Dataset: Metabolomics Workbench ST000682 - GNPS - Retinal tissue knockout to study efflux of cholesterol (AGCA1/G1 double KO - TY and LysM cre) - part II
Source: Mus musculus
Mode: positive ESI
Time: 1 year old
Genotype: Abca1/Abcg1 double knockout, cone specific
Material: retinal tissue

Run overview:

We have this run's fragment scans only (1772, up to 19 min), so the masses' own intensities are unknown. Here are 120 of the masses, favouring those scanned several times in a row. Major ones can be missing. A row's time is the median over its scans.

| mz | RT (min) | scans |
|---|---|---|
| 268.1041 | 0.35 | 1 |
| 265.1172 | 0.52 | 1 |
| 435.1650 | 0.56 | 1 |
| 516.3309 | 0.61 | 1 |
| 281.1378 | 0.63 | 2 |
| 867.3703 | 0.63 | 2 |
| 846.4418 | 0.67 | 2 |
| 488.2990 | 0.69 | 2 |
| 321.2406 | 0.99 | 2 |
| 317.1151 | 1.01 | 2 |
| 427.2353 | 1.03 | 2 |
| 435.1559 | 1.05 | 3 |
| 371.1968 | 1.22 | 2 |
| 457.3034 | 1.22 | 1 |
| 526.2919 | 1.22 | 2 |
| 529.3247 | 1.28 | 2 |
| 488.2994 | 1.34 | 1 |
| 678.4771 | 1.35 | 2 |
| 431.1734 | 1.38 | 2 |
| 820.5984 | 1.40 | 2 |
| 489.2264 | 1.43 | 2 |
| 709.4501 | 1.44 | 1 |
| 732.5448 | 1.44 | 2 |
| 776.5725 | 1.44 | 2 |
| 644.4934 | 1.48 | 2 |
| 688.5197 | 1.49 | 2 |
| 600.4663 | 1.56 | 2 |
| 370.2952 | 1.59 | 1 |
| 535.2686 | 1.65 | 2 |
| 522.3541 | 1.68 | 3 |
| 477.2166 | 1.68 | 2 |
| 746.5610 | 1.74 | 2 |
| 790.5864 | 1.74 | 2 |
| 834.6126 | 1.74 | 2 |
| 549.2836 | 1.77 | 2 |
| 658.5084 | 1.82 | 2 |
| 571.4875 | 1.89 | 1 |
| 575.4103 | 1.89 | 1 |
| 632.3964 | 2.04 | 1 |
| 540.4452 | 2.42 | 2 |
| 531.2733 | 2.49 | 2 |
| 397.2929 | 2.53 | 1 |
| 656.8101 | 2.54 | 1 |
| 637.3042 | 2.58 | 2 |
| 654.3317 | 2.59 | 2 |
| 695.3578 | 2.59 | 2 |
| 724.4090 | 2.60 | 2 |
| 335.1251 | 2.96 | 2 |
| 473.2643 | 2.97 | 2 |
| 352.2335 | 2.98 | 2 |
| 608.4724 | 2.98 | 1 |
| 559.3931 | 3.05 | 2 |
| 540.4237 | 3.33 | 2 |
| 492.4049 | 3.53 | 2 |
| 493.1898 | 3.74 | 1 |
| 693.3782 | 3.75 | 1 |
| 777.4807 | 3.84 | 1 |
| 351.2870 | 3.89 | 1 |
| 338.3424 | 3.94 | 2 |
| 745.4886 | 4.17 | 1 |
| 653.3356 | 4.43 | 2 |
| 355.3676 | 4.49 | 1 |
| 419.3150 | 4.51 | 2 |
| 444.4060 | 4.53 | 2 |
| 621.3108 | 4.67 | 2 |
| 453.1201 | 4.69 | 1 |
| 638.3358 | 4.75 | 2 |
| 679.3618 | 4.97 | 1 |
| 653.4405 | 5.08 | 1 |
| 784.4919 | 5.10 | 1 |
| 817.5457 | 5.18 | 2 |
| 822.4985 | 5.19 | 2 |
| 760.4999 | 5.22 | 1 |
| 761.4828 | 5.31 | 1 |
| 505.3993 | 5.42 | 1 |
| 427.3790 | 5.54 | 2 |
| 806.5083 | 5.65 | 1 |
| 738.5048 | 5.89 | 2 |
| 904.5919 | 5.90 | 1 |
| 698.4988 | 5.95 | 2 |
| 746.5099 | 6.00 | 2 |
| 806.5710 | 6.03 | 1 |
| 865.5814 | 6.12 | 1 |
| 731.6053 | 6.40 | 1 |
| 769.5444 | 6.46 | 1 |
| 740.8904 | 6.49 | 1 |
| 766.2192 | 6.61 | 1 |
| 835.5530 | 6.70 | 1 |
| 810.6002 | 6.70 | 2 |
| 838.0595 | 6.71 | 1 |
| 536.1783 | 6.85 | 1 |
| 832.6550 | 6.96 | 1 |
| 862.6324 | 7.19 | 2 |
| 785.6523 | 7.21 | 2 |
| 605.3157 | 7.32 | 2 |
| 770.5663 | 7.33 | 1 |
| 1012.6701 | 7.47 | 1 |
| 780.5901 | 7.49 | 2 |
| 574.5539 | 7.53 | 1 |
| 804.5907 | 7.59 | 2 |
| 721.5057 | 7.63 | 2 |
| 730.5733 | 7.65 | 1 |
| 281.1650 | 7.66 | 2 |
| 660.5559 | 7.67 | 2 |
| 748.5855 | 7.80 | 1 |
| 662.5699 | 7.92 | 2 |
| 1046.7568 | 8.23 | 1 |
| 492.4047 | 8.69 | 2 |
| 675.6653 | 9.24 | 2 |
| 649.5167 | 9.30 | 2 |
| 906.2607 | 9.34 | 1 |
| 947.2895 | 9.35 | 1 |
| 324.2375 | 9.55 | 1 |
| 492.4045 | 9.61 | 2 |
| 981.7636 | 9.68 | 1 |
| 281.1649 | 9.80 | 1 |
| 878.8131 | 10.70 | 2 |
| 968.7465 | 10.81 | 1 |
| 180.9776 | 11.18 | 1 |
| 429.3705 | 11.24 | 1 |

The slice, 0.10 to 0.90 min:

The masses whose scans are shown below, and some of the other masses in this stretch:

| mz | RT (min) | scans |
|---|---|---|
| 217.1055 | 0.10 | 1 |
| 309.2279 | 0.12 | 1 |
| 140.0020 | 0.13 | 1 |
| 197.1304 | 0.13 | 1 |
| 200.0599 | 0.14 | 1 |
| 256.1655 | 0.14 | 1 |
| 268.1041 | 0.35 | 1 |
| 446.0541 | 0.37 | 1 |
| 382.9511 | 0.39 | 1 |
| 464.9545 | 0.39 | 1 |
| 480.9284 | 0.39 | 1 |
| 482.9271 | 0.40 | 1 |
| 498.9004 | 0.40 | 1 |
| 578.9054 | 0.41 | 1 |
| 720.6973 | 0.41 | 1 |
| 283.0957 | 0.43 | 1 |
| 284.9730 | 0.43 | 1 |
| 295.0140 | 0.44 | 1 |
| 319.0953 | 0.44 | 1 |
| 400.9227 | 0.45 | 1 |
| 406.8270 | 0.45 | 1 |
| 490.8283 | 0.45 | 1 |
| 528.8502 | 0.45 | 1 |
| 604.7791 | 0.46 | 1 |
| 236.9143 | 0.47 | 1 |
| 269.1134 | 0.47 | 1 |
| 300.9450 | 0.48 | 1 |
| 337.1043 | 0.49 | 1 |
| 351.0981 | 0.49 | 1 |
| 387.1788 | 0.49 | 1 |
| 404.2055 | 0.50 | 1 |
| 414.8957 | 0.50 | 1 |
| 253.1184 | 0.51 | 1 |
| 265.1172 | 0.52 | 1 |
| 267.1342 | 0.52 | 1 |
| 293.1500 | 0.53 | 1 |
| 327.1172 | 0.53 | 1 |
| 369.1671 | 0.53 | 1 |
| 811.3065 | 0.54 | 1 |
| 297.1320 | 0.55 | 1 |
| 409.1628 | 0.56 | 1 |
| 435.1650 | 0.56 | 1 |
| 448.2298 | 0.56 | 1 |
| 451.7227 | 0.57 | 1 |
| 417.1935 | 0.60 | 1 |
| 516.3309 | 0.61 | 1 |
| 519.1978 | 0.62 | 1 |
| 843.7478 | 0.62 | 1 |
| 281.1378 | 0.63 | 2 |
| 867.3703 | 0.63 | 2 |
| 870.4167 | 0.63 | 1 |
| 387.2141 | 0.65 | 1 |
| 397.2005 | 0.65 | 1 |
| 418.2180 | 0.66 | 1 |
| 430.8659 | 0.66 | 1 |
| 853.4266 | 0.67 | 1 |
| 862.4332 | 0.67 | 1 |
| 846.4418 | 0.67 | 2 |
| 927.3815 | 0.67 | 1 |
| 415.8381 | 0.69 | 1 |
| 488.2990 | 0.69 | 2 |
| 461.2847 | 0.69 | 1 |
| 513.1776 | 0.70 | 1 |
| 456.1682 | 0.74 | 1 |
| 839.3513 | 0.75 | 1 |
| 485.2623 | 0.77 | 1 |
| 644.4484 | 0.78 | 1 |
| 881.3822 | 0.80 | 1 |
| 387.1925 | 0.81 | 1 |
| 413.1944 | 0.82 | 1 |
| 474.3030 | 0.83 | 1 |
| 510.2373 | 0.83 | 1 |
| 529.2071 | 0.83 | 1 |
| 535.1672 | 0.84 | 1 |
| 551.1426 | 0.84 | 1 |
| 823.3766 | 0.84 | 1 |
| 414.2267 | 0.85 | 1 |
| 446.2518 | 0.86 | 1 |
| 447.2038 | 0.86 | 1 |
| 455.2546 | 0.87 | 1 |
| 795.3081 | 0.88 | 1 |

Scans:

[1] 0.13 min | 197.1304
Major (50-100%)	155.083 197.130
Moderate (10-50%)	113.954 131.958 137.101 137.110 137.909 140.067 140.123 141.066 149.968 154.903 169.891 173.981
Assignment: Precursor loses C3H6 to 155.083, C2H4O2 to 137.110. Fragments with one fitting formula: 141.066 C6H9N2O2+.

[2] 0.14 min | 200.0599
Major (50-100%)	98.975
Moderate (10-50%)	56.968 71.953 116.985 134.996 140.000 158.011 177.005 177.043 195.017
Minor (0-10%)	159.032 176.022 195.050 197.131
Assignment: Reads as calcium adduct ion (CaC7H14NO3+). (p = 0.80)

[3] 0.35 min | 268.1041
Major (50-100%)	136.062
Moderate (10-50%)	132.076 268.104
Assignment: Likely formula C10H13N5O4 ([M+H]+, ion C10H14N5O4+). (p = 0.83).
Structure candidates for C10H13N5O4 [M+H]+, most likely first: 2-(hydroxymethyl)-5-(2-imino-1H-purin-9-yl)oxolane-3,4-diol, N=c1nc2c(c[nH]1)ncn2C1OC(CO)C(O)C1O, p=0.07 | Adenosine, Nc1ncnc2c1ncn2C1OC(CO)C(O)C1O, p=0.06 | 2-(6-aminopurin-9-yl)oxane-3,4,5-triol, Nc1ncnc2c1ncn2C1OCC(O)C(O)C1O, p=0.03 | none of these, p=0.84
Peak formulas, by exact mass: 268.104 C10H14N5O4+ (precursor) | 136.062 C5H6N5+ (C5H8O4 lost) | 132.076 C4H10N3O2+ (C6H4N2O2 lost)

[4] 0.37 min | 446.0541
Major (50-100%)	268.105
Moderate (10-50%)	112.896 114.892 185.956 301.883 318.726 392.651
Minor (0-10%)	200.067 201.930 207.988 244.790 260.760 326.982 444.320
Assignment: Reads as inorganic or metal-containing ion. (p = 0.65)

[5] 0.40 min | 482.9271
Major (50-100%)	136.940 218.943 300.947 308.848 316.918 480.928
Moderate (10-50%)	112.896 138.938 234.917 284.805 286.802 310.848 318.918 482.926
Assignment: Reads as inorganic or metal-containing ion. (p = 0.80)

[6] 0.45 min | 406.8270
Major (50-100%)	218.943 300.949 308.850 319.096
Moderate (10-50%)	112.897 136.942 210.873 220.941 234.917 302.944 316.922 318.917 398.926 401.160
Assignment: Reads as inorganic or metal-containing ion. (p = 0.80)

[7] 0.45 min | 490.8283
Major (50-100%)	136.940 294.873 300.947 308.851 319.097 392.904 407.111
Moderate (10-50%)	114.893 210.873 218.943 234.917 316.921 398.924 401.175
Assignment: Reads as inorganic or metal-containing ion. (p = 0.65)

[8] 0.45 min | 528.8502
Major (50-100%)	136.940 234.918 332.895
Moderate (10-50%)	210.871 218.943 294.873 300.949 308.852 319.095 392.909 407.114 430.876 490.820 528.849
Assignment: Reads as inorganic or metal-containing ion. (p = 0.65)

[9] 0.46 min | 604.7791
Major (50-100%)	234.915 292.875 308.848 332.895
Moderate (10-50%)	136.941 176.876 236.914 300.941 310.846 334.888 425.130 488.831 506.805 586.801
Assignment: Reads as inorganic or metal-containing ion. (p = 0.65)

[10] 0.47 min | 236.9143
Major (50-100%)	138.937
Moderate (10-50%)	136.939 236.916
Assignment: Best ion formula, uncertain: C3H4NaO5P2S+. A better scan would help confirm this. (p = 0.80)

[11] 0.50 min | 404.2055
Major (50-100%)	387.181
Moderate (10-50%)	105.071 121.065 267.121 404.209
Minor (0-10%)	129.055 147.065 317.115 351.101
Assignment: Likely formula C22H26O6 ([M+NH4]+, ion C22H30NO6+). (p = 0.99).
Structure candidates for C22H26O6 [M+NH4]+, most likely first: Cc1ccc(C2OC3COC(c4ccc(C)cc4)OC3C(C(O)CO)O2)cc1, p=0.47 | Cc1cccc(C2OC3COC(c4cccc(C)c4)OC3C(C(O)CO)O2)c1, p=0.06 | Cc1ccccc1C1OC2COC(c3ccccc3C)OC2C(C(O)CO)O1, p=0.05 | Cc1ccc(C2OCC(C3OC(c4ccc(C)cc4)OC3C(O)CO)O2)cc1, p=0.04 | none of these, p=0.38
Peak formulas, by exact mass: 404.209 C22H30NO6+ (precursor) | 387.181 C22H27O6+ (NH3 lost) | 147.065 C6H11O4+ | 129.055 C6H9O3+ | 121.065 C8H9O+ | 105.071 C8H9+

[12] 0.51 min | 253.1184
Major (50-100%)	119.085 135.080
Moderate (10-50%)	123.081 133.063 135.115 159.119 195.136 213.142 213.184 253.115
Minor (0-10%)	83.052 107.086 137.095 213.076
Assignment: Best ion formula, uncertain: C12H17N2O4+. This spectrum alone may not be enough to confirm it. (p = 0.61).
Peak formulas, by exact mass: 135.080 C9H11O+ (C3H6N2O3 lost) | 123.081 C8H11O+ (C4H6N2O3 lost) | 119.085 C9H11+ (C3H6N2O4 lost) | 107.086 C8H11+ (C4H6N2O4 lost)

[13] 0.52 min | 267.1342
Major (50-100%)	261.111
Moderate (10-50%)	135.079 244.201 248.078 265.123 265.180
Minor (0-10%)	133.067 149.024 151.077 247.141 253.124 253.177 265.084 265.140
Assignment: Best ion formula, uncertain: C13H19N2O4+. This spectrum alone may not be enough to confirm it. Some main peaks are unassigned, so the spectrum may be mixed.

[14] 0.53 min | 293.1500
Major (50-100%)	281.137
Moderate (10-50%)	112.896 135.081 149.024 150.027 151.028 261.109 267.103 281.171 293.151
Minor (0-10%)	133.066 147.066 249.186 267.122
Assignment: Best ion formula, uncertain: C15H21N2O4+. This spectrum alone may not be enough to confirm it. Some main peaks are unassigned, so the spectrum may be mixed.

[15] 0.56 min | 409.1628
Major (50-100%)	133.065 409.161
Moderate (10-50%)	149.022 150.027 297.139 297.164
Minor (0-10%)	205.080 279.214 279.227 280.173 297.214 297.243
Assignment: Best ion formula, uncertain: C22H26NaO6+. (p = 0.54). Class: Benzene and substituted derivatives.
Structure candidates for C22H26O6 [M+Na]+, most likely first: CC(C)(CCC(C)(C)OOC(=O)c1ccccc1)OOC(=O)c1ccccc1, p=0.14 | none of these, p=0.86
Peak formulas, by exact mass: 409.161 C22H26NaO6+ (precursor) | 149.022 C6H6NaO3+ | 133.065 C9H9O+

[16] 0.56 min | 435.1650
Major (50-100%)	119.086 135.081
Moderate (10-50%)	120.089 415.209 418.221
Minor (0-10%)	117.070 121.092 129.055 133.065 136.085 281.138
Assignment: Fragments with one fitting formula: 129.055 C6H9O3+, 119.086 C9H11+, 117.070 C9H9+.

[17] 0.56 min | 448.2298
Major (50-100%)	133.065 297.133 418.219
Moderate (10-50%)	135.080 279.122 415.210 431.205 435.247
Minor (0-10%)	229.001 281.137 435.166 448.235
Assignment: Likely formula C24H30O7 ([M+NH4]+, ion C24H34NO7+). (p = 0.92).
Peak formulas, by exact mass: 448.235 C24H34NO7+ (precursor) | 431.205 C24H31O7+ (NH3 lost) | 297.133 C15H21O6+ (C9H13NO lost) | 281.137 C15H21O5+ (C9H13NO2 lost) | 279.122 C15H19O5+ (C9H15NO2 lost) | 135.080 C9H11O+ | 133.065 C9H9O+

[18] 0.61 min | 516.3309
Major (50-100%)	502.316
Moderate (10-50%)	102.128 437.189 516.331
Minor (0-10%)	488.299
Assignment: Tentative formulas, best first: C30H46NO6+ 0.66. Under C30H46NO6+: fragment formulas: 502.316 C29H44NO6+, 488.299 C28H42NO6+, 102.128 C6H16N+.

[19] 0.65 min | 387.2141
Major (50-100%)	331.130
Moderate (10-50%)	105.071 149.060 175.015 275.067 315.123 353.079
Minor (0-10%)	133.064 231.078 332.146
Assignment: Best ion formula, uncertain: C21H32NaO5+.

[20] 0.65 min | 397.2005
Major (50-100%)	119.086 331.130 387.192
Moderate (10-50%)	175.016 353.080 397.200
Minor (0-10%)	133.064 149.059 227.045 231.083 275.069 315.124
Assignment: Best ion formula, uncertain: C24H29O5+. A better scan would help confirm this.

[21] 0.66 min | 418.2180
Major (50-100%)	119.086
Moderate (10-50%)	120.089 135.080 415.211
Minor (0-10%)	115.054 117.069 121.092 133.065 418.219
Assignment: Fragments with one fitting formula: 119.086 C9H11+, 117.069 C9H9+. Tentative formulas, best first: C18H32N3O8+ 0.12.

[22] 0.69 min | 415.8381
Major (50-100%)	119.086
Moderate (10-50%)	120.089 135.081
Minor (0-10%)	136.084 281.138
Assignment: Fragments with one fitting formula: 135.081 C9H11O+, 119.086 C9H11+.

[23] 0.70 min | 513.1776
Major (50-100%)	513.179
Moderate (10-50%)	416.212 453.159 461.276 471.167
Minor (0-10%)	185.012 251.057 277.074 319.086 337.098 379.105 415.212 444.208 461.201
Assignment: Precursor loses C2H2O to 471.167, C2H4O2 to 453.159.

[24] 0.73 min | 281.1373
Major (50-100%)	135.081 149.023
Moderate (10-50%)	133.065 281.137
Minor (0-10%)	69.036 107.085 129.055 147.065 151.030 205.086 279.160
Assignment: The ion is C15H21O5+. (p = 0.99).
Peak formulas, by exact mass: 281.137 C15H21O5+ (precursor) | 205.086 C12H13O3+ (C3H8O2 lost) | 149.023 C8H5O3+ (C7H16O2 lost) | 147.065 C6H11O4+ (C9H10O lost) | 135.081 C9H11O+ (C6H10O4 lost) | 133.065 C9H9O+ (C6H12O4 lost) | 129.055 C6H9O3+ (C9H12O2 lost) | 107.085 C8H11+ (C7H10O5 lost)

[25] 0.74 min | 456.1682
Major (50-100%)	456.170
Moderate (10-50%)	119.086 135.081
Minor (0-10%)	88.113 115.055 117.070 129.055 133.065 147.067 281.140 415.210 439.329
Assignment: Fragments with one fitting formula: 135.081 C9H11O+, 129.055 C6H9O3+, 119.086 C9H11+, 117.070 C9H9+.

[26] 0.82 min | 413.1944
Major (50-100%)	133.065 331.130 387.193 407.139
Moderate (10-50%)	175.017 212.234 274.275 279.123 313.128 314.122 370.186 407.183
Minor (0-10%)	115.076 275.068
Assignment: Fragments with one fitting formula: 115.076 C6H11O2+.

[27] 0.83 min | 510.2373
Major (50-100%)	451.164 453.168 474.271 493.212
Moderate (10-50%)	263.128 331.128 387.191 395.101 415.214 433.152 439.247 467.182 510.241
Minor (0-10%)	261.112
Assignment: Precursor loses NH3 to 493.212, C3H9N to 451.164.

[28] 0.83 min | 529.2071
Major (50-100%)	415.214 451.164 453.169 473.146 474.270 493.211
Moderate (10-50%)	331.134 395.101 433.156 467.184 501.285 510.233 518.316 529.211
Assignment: Precursor loses C4H8 to 473.146.

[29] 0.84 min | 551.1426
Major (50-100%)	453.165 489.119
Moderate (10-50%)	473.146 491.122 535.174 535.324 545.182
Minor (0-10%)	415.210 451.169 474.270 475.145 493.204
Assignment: Precursor loses C2H4O2 to 491.122, H3PO4 to 453.165.

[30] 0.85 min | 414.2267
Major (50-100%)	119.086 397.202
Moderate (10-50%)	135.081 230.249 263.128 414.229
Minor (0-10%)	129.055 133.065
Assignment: Likely formula C24H28O5 ([M+NH4]+, ion C24H32NO5+). (p = 0.87).
Peak formulas, by exact mass: 414.229 C24H32NO5+ (precursor) | 397.202 C24H29O5+ (NH3 lost) | 263.128 C15H19O4+ (C9H13NO lost) | 135.081 C9H11O+ | 133.065 C9H9O+ | 129.055 C6H9O3+ | 119.086 C9H11+

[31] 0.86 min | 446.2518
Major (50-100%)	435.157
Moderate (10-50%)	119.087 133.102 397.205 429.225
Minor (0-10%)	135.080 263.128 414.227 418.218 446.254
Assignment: Precursor loses NH3 to 429.225. Fragments with one fitting formula: 133.102 C10H13+.

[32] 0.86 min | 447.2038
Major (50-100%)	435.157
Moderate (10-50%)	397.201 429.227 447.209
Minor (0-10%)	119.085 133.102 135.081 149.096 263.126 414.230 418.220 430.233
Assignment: Fragments with one fitting formula: 149.096 C10H13O+, 133.102 C10H13+.

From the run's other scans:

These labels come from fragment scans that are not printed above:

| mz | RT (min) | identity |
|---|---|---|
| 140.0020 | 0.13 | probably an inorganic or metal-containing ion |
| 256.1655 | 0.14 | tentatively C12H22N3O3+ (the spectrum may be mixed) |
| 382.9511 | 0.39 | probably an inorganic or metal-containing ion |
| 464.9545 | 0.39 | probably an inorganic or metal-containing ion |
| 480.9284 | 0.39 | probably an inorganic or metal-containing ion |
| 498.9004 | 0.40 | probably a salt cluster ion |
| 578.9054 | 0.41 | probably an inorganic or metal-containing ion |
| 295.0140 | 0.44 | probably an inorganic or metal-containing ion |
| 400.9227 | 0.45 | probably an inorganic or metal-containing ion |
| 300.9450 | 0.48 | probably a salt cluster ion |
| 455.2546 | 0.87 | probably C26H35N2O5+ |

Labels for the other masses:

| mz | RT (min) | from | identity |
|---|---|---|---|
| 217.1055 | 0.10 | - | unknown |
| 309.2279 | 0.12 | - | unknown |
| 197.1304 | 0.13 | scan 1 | unknown |
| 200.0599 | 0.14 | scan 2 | probably a calcium adduct ion |
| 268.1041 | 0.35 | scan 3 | probably C10H13N5O4 [M+H]+ |
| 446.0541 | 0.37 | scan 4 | probably an inorganic or metal-containing ion |
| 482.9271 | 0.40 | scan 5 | probably an inorganic or metal-containing ion |
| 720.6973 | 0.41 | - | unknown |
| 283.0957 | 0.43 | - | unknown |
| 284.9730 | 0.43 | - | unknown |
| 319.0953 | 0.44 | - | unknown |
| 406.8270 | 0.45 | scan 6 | probably an inorganic or metal-containing ion |
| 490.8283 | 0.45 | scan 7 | probably an inorganic or metal-containing ion |
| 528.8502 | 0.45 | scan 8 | probably an inorganic or metal-containing ion |
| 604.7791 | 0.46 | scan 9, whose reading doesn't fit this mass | unknown |
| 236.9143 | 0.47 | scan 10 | tentatively C3H4NaO5P2S+ |
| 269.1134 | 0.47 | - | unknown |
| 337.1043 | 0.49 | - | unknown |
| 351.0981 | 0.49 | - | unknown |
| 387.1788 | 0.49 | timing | probably [M+H]+ of the molecule that gives 404.2055 (C22H26O6) |
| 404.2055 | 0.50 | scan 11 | probably C22H26O6 [M+NH4]+ |
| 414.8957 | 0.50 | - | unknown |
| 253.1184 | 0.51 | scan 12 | tentatively C12H17N2O4+ |
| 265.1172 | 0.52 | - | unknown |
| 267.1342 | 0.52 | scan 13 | tentatively C13H19N2O4+ (the spectrum may be mixed) |
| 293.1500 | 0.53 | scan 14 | tentatively C15H21N2O4+ (the spectrum may be mixed) |
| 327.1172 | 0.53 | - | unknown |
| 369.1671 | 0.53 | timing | probably [M+H-H2O]+ of the molecule that gives 404.2055 (C22H26O6) |
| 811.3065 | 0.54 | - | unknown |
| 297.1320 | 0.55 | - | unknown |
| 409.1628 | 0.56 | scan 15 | tentatively C22H26NaO6+ |
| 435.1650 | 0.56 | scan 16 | unknown |
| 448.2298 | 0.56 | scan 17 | probably C24H30O7 [M+NH4]+ |
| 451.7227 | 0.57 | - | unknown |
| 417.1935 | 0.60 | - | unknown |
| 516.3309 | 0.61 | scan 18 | unknown |
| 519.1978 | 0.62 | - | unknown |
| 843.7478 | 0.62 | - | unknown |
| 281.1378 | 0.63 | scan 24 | C15H21O5+ |
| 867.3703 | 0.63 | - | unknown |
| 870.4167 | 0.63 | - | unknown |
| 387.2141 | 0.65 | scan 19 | tentatively C21H32NaO5+ |
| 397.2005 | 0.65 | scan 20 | tentatively C24H29O5+ |
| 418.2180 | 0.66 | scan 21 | unknown |
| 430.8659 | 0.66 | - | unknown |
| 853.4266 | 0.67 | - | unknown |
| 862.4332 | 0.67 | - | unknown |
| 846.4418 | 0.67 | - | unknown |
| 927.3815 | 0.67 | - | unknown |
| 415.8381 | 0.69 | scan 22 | unknown |
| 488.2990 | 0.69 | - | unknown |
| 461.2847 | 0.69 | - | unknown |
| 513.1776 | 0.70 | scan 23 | unknown |
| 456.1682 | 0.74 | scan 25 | unknown |
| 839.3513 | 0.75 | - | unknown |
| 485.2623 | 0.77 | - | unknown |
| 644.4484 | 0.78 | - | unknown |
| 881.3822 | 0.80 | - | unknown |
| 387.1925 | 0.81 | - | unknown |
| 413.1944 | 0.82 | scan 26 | unknown |
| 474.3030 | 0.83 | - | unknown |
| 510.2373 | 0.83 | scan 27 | unknown |
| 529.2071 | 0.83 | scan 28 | unknown |
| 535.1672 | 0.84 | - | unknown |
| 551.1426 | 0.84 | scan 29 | unknown |
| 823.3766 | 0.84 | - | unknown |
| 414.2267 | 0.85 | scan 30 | probably C24H28O5 [M+NH4]+ |
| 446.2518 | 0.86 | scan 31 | unknown |
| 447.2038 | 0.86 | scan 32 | unknown |
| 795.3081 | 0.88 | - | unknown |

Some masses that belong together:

- At 0.50 min, 3 masses probably come from one molecule, C22H26O6: 404.2055 [M+NH4]+, 387.1788 [M+H]+ and 369.1671 [M+H-H2O]+.